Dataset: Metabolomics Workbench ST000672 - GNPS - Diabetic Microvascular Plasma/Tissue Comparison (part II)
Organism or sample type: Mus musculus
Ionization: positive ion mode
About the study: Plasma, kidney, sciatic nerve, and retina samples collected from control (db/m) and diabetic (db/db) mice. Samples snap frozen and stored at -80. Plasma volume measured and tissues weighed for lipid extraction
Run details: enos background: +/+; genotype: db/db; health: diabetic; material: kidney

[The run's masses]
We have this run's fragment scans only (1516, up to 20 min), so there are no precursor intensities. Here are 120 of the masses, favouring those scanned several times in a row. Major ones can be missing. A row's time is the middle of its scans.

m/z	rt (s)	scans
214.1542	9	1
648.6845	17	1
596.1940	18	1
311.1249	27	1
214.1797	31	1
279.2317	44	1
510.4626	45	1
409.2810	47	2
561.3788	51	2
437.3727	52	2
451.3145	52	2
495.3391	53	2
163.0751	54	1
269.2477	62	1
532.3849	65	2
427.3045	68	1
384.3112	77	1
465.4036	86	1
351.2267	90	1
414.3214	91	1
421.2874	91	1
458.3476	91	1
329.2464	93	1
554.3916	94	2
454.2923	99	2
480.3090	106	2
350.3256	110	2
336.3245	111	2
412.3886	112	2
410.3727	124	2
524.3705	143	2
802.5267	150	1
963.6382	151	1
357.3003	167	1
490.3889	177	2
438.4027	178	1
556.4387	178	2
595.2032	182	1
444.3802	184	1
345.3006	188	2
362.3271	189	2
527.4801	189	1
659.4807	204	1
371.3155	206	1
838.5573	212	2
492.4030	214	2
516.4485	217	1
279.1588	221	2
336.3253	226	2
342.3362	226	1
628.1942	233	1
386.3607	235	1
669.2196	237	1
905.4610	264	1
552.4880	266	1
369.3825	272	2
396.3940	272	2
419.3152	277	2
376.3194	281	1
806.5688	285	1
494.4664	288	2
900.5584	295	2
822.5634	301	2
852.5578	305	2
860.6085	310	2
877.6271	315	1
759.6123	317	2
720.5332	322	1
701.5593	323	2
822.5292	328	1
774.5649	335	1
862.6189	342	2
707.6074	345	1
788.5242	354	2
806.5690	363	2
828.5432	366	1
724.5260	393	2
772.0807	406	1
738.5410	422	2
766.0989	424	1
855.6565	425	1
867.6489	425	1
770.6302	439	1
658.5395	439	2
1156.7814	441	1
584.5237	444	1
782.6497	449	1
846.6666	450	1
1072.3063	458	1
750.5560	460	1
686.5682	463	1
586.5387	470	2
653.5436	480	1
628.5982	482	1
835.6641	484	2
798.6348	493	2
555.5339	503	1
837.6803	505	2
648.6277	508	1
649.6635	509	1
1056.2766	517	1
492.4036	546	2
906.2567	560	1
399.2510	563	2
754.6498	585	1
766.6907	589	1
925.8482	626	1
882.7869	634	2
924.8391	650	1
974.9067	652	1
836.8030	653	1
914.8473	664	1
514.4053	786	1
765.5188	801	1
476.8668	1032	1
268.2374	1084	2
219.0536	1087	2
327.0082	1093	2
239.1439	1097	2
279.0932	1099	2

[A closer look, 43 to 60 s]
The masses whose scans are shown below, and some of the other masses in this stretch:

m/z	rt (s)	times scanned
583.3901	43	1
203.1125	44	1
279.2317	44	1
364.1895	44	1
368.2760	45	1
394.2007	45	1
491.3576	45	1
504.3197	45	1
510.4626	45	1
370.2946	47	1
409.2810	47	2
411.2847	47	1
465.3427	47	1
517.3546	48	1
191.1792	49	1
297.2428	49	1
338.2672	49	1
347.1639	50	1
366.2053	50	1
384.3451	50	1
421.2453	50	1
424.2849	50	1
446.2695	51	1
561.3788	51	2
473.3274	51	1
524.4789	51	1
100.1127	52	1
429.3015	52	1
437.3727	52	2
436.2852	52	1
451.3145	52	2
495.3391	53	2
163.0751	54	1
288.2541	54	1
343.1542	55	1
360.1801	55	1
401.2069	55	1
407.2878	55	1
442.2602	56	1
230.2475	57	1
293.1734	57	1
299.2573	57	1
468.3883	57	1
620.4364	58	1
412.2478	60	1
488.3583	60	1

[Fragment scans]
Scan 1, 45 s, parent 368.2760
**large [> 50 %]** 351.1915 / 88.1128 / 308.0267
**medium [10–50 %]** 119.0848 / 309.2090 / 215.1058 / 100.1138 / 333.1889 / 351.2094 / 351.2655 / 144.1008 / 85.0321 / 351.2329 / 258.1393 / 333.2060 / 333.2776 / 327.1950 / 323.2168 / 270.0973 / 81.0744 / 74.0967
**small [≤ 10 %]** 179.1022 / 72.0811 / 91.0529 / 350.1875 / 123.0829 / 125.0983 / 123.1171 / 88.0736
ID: Small ions: 88.1128 C5H14N+, 74.0967 C4H12N+, 72.0811 C4H10N+. Formula: undetermined. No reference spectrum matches.

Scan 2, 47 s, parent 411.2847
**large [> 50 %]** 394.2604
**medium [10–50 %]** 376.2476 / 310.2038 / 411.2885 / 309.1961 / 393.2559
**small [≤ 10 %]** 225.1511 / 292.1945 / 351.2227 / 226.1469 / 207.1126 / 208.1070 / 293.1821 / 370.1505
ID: The ion is best explained as C22H39N2O5+.
Annotated peaks: m/z 411.2885 C22H39N2O5+ (precursor); m/z 394.2604 C22H36NO5+ (loss of NH3); m/z 376.2476 C22H34NO4+ (loss of H2O + NH3); m/z 310.2038 C17H28NO4+ (loss of C5H11NO); m/z 309.1961 C20H25N2O+

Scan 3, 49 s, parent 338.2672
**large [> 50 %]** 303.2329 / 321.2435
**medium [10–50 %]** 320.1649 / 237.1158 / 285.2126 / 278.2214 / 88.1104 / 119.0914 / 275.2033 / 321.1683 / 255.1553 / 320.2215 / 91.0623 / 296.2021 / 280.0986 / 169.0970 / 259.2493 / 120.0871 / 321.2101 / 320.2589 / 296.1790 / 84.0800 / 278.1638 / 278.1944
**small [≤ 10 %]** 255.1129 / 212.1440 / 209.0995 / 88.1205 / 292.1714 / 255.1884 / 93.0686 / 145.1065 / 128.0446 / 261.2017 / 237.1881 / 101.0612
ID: Neutral losses: H2O to 320.2589. Small ions: 84.0800 C5H10N+. Formula: undetermined. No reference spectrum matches.

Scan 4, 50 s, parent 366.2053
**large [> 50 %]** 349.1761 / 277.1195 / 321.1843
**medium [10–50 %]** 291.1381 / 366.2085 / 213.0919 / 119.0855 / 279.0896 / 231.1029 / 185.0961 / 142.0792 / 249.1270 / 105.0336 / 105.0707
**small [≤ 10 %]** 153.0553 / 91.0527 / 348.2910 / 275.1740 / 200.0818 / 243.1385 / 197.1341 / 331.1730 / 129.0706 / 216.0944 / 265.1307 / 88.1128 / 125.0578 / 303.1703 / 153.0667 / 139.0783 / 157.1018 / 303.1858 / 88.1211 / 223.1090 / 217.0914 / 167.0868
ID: Neutral losses: CH3NO to 321.1843. Small ions: 157.1018 C12H13+, 153.0553 C8H9O3+, 129.0706 C10H9+, 119.0855 C9H11+, 105.0707 C8H9+, 88.1128 C5H14N+. Formula: undetermined. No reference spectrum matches.

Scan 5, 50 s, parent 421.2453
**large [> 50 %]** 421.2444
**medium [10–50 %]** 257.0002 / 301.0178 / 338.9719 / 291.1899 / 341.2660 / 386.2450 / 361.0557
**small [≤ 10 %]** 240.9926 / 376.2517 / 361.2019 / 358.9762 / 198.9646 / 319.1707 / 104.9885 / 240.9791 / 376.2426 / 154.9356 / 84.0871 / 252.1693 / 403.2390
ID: Tentative composition C21H33N4O5+. This ion alone may not settle the call.

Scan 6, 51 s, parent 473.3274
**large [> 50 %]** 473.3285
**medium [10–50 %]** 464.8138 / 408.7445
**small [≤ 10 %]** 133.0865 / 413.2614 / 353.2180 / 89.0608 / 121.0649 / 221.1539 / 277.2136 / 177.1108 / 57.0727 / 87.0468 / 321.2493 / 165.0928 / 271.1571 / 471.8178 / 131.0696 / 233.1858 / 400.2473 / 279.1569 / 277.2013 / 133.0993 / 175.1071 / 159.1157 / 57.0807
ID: Small ions: 133.0865 C6H13O3+, 89.0608 C4H9O2+. Commonly read as 133.0865 (polyethylene glycol unit), though other structures fit. Formula: undetermined. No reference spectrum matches.

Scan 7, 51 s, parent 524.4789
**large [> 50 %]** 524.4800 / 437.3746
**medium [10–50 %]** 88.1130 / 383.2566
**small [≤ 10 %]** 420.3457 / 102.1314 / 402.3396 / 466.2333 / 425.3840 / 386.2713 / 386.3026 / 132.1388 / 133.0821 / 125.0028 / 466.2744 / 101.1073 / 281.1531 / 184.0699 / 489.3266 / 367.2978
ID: Small ions: 132.1388 C7H18NO+, 88.1130 C5H14N+. Formula: undetermined. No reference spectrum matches.

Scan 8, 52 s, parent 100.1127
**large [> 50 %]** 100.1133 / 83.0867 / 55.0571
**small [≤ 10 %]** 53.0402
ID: Composition C6H14N+; not identified further. (p = 0.92). Likely class: Organonitrogen compounds.
Annotated peaks: m/z 100.1133 C6H14N+ (precursor); m/z 83.0867 C6H11+ (loss of NH3)

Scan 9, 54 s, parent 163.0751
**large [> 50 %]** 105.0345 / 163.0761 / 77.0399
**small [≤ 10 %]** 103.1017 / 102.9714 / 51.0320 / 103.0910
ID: C10H11O2+; most likely C10H10O2 as [M+H]+. No structure assigned. A better scan would help confirm this. (p = 0.75).
Annotated peaks: m/z 163.0761 C10H11O2+ (precursor); m/z 105.0345 C7H5O+ (loss of C3H6O)
Chance of each structure for C10H10O2 [M+H]+: [6-(2-methoxyethenyl)cyclohexa-2,4-dien-1-ylidene]methanone, COC=CC1C=CC=CC1=C=O: 0.11; 1-(7-methoxycyclohepta-1,3,4,6-tetraen-1-yl)ethanone, COC1=CC=C=CC=C1C(C)=O: 0.10; Benzoylacetone, CC(=O)CC(=O)c1ccccc1: 0.08; cyclopropyl benzoate, O=C(OC1CC1)c1ccccc1: 0.03; something else: 0.68

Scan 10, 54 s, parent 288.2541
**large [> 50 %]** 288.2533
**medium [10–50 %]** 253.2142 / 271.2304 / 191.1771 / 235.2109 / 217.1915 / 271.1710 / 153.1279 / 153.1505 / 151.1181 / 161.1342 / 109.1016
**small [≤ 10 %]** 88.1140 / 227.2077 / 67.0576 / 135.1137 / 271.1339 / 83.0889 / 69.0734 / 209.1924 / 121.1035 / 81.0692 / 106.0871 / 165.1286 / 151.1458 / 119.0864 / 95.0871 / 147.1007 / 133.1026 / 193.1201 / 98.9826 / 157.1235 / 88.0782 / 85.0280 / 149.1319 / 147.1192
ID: Tentative composition C16H34NO3+.

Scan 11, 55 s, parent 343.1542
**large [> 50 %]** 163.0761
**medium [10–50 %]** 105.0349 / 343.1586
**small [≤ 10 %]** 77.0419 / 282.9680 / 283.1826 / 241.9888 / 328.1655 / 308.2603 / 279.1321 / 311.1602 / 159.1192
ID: [M+H]+ of C20H22O5; best candidate, uncertain: Di(propylene glycol) dibenzoate, CC(COCC(C)OC(=O)c1ccccc1)OC(=O)c1ccccc1. A better scan would help confirm this. (p = 0.56).
Annotated peaks: m/z 343.1586 C20H23O5+ (precursor); m/z 163.0761 C10H11O2+ (loss of C10H12O3)
Chance of each structure for C20H22O5 [M+H]+: Di(propylene glycol) dibenzoate, CC(COCC(C)OC(=O)c1ccccc1)OC(=O)c1ccccc1: 0.56; 3-(3-benzoyloxypropoxy)propyl benzoate, O=C(OCCCOCCCOC(=O)c1ccccc1)c1ccccc1: 0.08; 2-(2-benzoyloxypropoxy)propyl benzoate, CC(COC(=O)c1ccccc1)OCC(C)OC(=O)c1ccccc1: 0.07; something else: 0.29

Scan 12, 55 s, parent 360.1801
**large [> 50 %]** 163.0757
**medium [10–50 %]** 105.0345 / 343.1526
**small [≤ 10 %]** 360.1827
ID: Comes out with scan 11, and together they fit one molecule, C20H22O5, as [M+H]+ there and [M+NH4]+ here. [M+NH4]+ of C20H22O5; a weak lead is Di(propylene glycol) dibenzoate, CC(COCC(C)OC(=O)c1ccccc1)OC(=O)c1ccccc1 or something close to it. (p = 0.58).
Annotated peaks: m/z 360.1827 C20H26NO5+ (precursor); m/z 163.0757 C10H11O2+ (loss of C10H15NO3); m/z 105.0345 C7H5O+
Chance of each structure for C20H22O5 [M+NH4]+: Di(propylene glycol) dibenzoate, CC(COCC(C)OC(=O)c1ccccc1)OC(=O)c1ccccc1: 0.40; 3-(3-benzoyloxypropoxy)propyl benzoate, O=C(OCCCOCCCOC(=O)c1ccccc1)c1ccccc1: 0.08; 2-(2-benzoyloxypropoxy)propyl benzoate, CC(COC(=O)c1ccccc1)OCC(C)OC(=O)c1ccccc1: 0.04; 2-(1-benzoyloxypropan-2-yloxy)propyl benzoate, CC(COC(=O)c1ccccc1)OC(C)COC(=O)c1ccccc1: 0.03; something else: 0.45

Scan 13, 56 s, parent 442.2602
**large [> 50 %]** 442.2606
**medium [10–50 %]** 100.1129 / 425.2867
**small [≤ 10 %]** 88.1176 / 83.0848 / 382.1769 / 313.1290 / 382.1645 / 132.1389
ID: Small ions: 132.1389 C7H18NO+, 100.1129 C6H14N+, 83.0848 C6H11+. Ranked ion formulas (unconfirmed): C26H36NO5+ 0.10. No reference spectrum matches.

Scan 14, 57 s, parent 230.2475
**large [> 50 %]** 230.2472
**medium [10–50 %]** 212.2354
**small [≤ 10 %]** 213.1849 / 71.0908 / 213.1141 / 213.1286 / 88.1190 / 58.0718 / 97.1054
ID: Tentative composition C14H32NO+.

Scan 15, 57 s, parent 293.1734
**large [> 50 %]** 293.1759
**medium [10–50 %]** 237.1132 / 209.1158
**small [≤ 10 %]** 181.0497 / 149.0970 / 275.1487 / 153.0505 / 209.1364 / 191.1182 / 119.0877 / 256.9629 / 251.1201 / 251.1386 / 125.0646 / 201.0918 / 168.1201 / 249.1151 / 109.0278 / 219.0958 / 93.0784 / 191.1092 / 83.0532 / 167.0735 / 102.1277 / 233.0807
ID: Tentative composition C17H25O4+. (p = 0.52).
Annotated peaks: m/z 293.1759 C17H25O4+ (precursor); m/z 237.1132 C13H17O4+ (loss of C4H8); m/z 181.0497 C9H9O4+ (loss of C8H16); m/z 149.0970 C10H13O+ (loss of C7H12O3); m/z 109.0278 C6H5O2+ (loss of C11H20O2)

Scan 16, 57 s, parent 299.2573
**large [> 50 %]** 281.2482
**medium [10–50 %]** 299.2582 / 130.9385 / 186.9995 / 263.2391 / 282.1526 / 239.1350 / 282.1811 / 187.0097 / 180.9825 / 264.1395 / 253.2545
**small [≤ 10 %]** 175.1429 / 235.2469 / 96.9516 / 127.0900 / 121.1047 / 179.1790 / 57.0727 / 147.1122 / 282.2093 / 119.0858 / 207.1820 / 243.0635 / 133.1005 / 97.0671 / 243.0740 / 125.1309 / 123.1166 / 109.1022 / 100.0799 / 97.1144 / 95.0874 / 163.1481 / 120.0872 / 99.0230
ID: Composition C18H35O3+; not identified further.

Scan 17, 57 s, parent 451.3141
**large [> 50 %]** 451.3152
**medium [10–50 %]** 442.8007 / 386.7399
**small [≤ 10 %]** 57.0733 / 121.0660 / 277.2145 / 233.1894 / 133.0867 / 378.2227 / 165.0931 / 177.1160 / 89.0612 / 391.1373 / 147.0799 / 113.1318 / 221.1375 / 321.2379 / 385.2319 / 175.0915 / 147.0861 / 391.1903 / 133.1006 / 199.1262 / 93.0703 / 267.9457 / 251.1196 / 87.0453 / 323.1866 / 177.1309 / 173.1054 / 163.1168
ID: Small ions: 133.0867 C6H13O3+, 121.0660 C8H9O+, 113.1318 C8H17+. Formula: undetermined. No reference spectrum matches.

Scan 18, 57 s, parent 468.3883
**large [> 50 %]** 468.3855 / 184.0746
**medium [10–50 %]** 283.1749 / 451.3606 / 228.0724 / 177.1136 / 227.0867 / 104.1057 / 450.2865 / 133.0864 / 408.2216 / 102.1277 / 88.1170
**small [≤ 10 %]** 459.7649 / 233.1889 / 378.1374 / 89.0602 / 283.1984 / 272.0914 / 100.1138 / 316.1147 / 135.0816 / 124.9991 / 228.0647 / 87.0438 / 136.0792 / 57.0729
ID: Small ions: 135.0816 C9H11O+, 102.1277 C6H16N+, 89.0602 C4H9O2+, 87.0438 C4H7O2+. Formula: undetermined. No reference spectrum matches.

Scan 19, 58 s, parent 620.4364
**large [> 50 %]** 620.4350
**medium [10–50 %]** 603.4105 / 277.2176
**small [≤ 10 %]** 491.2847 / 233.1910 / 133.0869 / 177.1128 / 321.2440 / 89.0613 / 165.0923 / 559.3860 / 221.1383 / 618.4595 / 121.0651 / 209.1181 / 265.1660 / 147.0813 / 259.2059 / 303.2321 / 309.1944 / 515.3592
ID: [M+NH4]+ of C32H58O10; best candidate, uncertain: Igepal CA, CC(C)(C)CC(C)(C)c1ccc(OCCOCCOCCOCCOCCOCCOCCOCCOCCO)cc1. (p = 0.57). Likely class: Benzene and substituted derivatives.
Annotated peaks: m/z 620.4350 C32H62NO10+ (precursor); m/z 603.4105 C32H59O10+ (loss of NH3); m/z 491.2847 C24H43O10+ (loss of C8H19N); m/z 321.2440 C20H33O3+; m/z 277.2176 C18H29O2+; m/z 233.1910 C16H25O+; m/z 177.1128 C8H17O4+; m/z 165.0923 C10H13O2+; m/z 133.0869 C6H13O3+
Chance of each structure for C32H58O10 [M+NH4]+: Igepal CA, CC(C)(C)CC(C)(C)c1ccc(OCCOCCOCCOCCOCCOCCOCCOCCOCCO)cc1: 0.57; CCCCCCCCc1ccc(OCCOCCOCCOCCOCCOCCOCCOCCOCCO)cc1: 0.13; something else: 0.30

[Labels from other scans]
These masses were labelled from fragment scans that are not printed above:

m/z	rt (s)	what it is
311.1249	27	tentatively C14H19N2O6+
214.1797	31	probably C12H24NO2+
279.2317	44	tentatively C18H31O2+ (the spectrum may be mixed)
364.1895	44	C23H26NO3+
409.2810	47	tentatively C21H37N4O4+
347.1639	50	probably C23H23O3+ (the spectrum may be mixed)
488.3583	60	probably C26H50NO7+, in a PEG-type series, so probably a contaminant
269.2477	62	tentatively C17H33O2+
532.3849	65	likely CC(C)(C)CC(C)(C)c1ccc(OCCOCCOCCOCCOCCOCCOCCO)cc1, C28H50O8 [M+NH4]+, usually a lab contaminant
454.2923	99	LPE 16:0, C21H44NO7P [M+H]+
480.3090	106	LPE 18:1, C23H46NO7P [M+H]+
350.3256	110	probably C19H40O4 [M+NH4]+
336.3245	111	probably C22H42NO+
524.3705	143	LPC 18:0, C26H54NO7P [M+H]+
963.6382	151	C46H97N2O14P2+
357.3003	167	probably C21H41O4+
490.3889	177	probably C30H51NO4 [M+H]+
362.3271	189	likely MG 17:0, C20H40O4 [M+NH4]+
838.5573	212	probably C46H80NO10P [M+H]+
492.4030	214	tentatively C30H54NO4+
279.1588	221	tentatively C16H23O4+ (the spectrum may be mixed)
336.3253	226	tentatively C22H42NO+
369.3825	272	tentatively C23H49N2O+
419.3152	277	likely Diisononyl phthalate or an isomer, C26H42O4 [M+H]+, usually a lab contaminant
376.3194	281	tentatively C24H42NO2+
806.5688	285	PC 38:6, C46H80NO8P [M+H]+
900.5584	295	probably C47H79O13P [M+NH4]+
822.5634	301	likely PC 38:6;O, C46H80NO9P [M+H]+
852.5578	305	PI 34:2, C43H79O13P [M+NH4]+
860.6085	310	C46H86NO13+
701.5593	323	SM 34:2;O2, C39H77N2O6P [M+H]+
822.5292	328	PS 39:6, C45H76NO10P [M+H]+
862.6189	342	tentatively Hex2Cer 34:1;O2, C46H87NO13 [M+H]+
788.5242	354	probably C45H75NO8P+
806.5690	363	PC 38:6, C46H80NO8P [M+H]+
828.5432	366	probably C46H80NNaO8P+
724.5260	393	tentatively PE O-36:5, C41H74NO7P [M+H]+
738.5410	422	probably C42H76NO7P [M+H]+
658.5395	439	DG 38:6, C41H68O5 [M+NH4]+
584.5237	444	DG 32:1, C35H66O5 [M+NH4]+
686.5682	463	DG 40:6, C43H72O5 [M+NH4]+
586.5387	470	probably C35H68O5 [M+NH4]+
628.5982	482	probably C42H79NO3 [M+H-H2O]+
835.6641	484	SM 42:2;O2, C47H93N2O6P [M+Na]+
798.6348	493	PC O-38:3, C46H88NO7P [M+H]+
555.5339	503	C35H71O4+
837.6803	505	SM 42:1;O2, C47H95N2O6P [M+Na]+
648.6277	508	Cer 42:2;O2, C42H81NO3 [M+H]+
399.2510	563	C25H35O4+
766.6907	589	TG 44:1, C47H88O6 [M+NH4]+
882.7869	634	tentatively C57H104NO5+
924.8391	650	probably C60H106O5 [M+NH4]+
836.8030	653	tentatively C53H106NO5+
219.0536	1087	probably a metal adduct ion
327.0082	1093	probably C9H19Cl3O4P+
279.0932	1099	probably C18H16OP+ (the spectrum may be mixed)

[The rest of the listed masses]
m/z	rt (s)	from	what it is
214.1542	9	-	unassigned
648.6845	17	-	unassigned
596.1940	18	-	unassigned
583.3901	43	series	likely a PEG-type polymer or detergent, in a series 44.026 Da apart in neutral mass
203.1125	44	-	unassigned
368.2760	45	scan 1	unassigned
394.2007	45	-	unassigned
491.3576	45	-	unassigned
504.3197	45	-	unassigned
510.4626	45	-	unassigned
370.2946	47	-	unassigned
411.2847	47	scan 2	C22H39N2O5+
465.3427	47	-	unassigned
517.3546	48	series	likely a PEG-type polymer or detergent, in a series 44.026 Da apart in neutral mass
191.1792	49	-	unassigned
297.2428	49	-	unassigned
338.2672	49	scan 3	unassigned
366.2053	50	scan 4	unassigned
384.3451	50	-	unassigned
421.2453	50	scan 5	tentatively C21H33N4O5+
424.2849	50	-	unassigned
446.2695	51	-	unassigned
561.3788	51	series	likely a PEG-type polymer or detergent, in a series 44.026 Da apart in neutral mass
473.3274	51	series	likely a PEG-type polymer or detergent, in a series 44.026 Da apart in neutral mass
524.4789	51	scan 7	unassigned
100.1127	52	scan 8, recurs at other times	C6H14N+ (perhaps background, or a peak's tail)
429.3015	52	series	likely a PEG-type polymer or detergent, in a series 44.026 Da apart in neutral mass
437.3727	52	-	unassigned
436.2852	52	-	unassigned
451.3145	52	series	likely a PEG-type polymer or detergent, in a series 44.026 Da apart in neutral mass
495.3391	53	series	likely a PEG-type polymer or detergent, in a series 44.026 Da apart in neutral mass
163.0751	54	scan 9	probably C10H10O2 [M+H]+
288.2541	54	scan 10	tentatively C16H34NO3+
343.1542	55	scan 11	tentatively Di(propylene glycol) dibenzoate, C20H22O5 [M+H]+, usually a lab contaminant
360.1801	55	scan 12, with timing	probably [M+NH4]+ of the molecule that gives 343.1542 (tentatively Di(propylene glycol) dibenzoate), usually a lab contaminant
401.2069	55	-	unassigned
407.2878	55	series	likely a PEG-type polymer or detergent, in a series 44.026 Da apart in neutral mass
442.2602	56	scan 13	unassigned
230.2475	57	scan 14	tentatively C14H32NO+
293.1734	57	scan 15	tentatively C17H25O4+
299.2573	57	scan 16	probably C18H35O3+
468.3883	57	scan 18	unassigned
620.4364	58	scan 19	tentatively Igepal CA, C32H58O10 [M+NH4]+, usually a lab contaminant
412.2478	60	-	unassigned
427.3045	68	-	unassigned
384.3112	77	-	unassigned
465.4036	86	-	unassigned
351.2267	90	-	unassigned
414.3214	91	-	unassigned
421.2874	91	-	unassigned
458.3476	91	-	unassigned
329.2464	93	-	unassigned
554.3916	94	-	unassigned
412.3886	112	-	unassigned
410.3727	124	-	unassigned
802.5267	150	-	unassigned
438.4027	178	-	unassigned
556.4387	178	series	likely a PEG-type polymer or detergent, in a series 44.026 Da apart in neutral mass
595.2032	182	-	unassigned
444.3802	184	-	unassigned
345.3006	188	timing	probably [M+H]+ of the molecule that gives 362.3271 (likely MG 17:0)
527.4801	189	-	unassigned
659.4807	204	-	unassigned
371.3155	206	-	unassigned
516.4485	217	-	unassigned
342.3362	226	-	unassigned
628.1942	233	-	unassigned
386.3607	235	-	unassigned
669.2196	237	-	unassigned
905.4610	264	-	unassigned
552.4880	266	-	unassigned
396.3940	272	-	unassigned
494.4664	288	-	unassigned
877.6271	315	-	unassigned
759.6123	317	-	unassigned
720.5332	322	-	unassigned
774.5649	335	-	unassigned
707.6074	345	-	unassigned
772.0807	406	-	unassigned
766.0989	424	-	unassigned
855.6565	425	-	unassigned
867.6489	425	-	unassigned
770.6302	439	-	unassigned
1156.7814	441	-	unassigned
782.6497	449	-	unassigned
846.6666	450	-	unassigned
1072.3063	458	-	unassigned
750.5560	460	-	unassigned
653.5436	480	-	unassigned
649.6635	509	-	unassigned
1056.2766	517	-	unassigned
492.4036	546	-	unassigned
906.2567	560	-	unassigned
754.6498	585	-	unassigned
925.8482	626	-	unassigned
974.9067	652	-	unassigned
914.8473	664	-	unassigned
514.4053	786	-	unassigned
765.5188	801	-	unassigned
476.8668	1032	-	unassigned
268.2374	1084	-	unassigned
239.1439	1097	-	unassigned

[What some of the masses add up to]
- At 55 s, 2 masses probably come from one molecule, tentatively Di(propylene glycol) dibenzoate (C20H22O5), usually a lab contaminant: 343.1542 [M+H]+ and 360.1801 [M+NH4]+.
- At 189 s, 2 masses probably come from one molecule, likely MG 17:0 (C20H40O4): 362.3271 [M+NH4]+ and 345.3006 [M+H]+.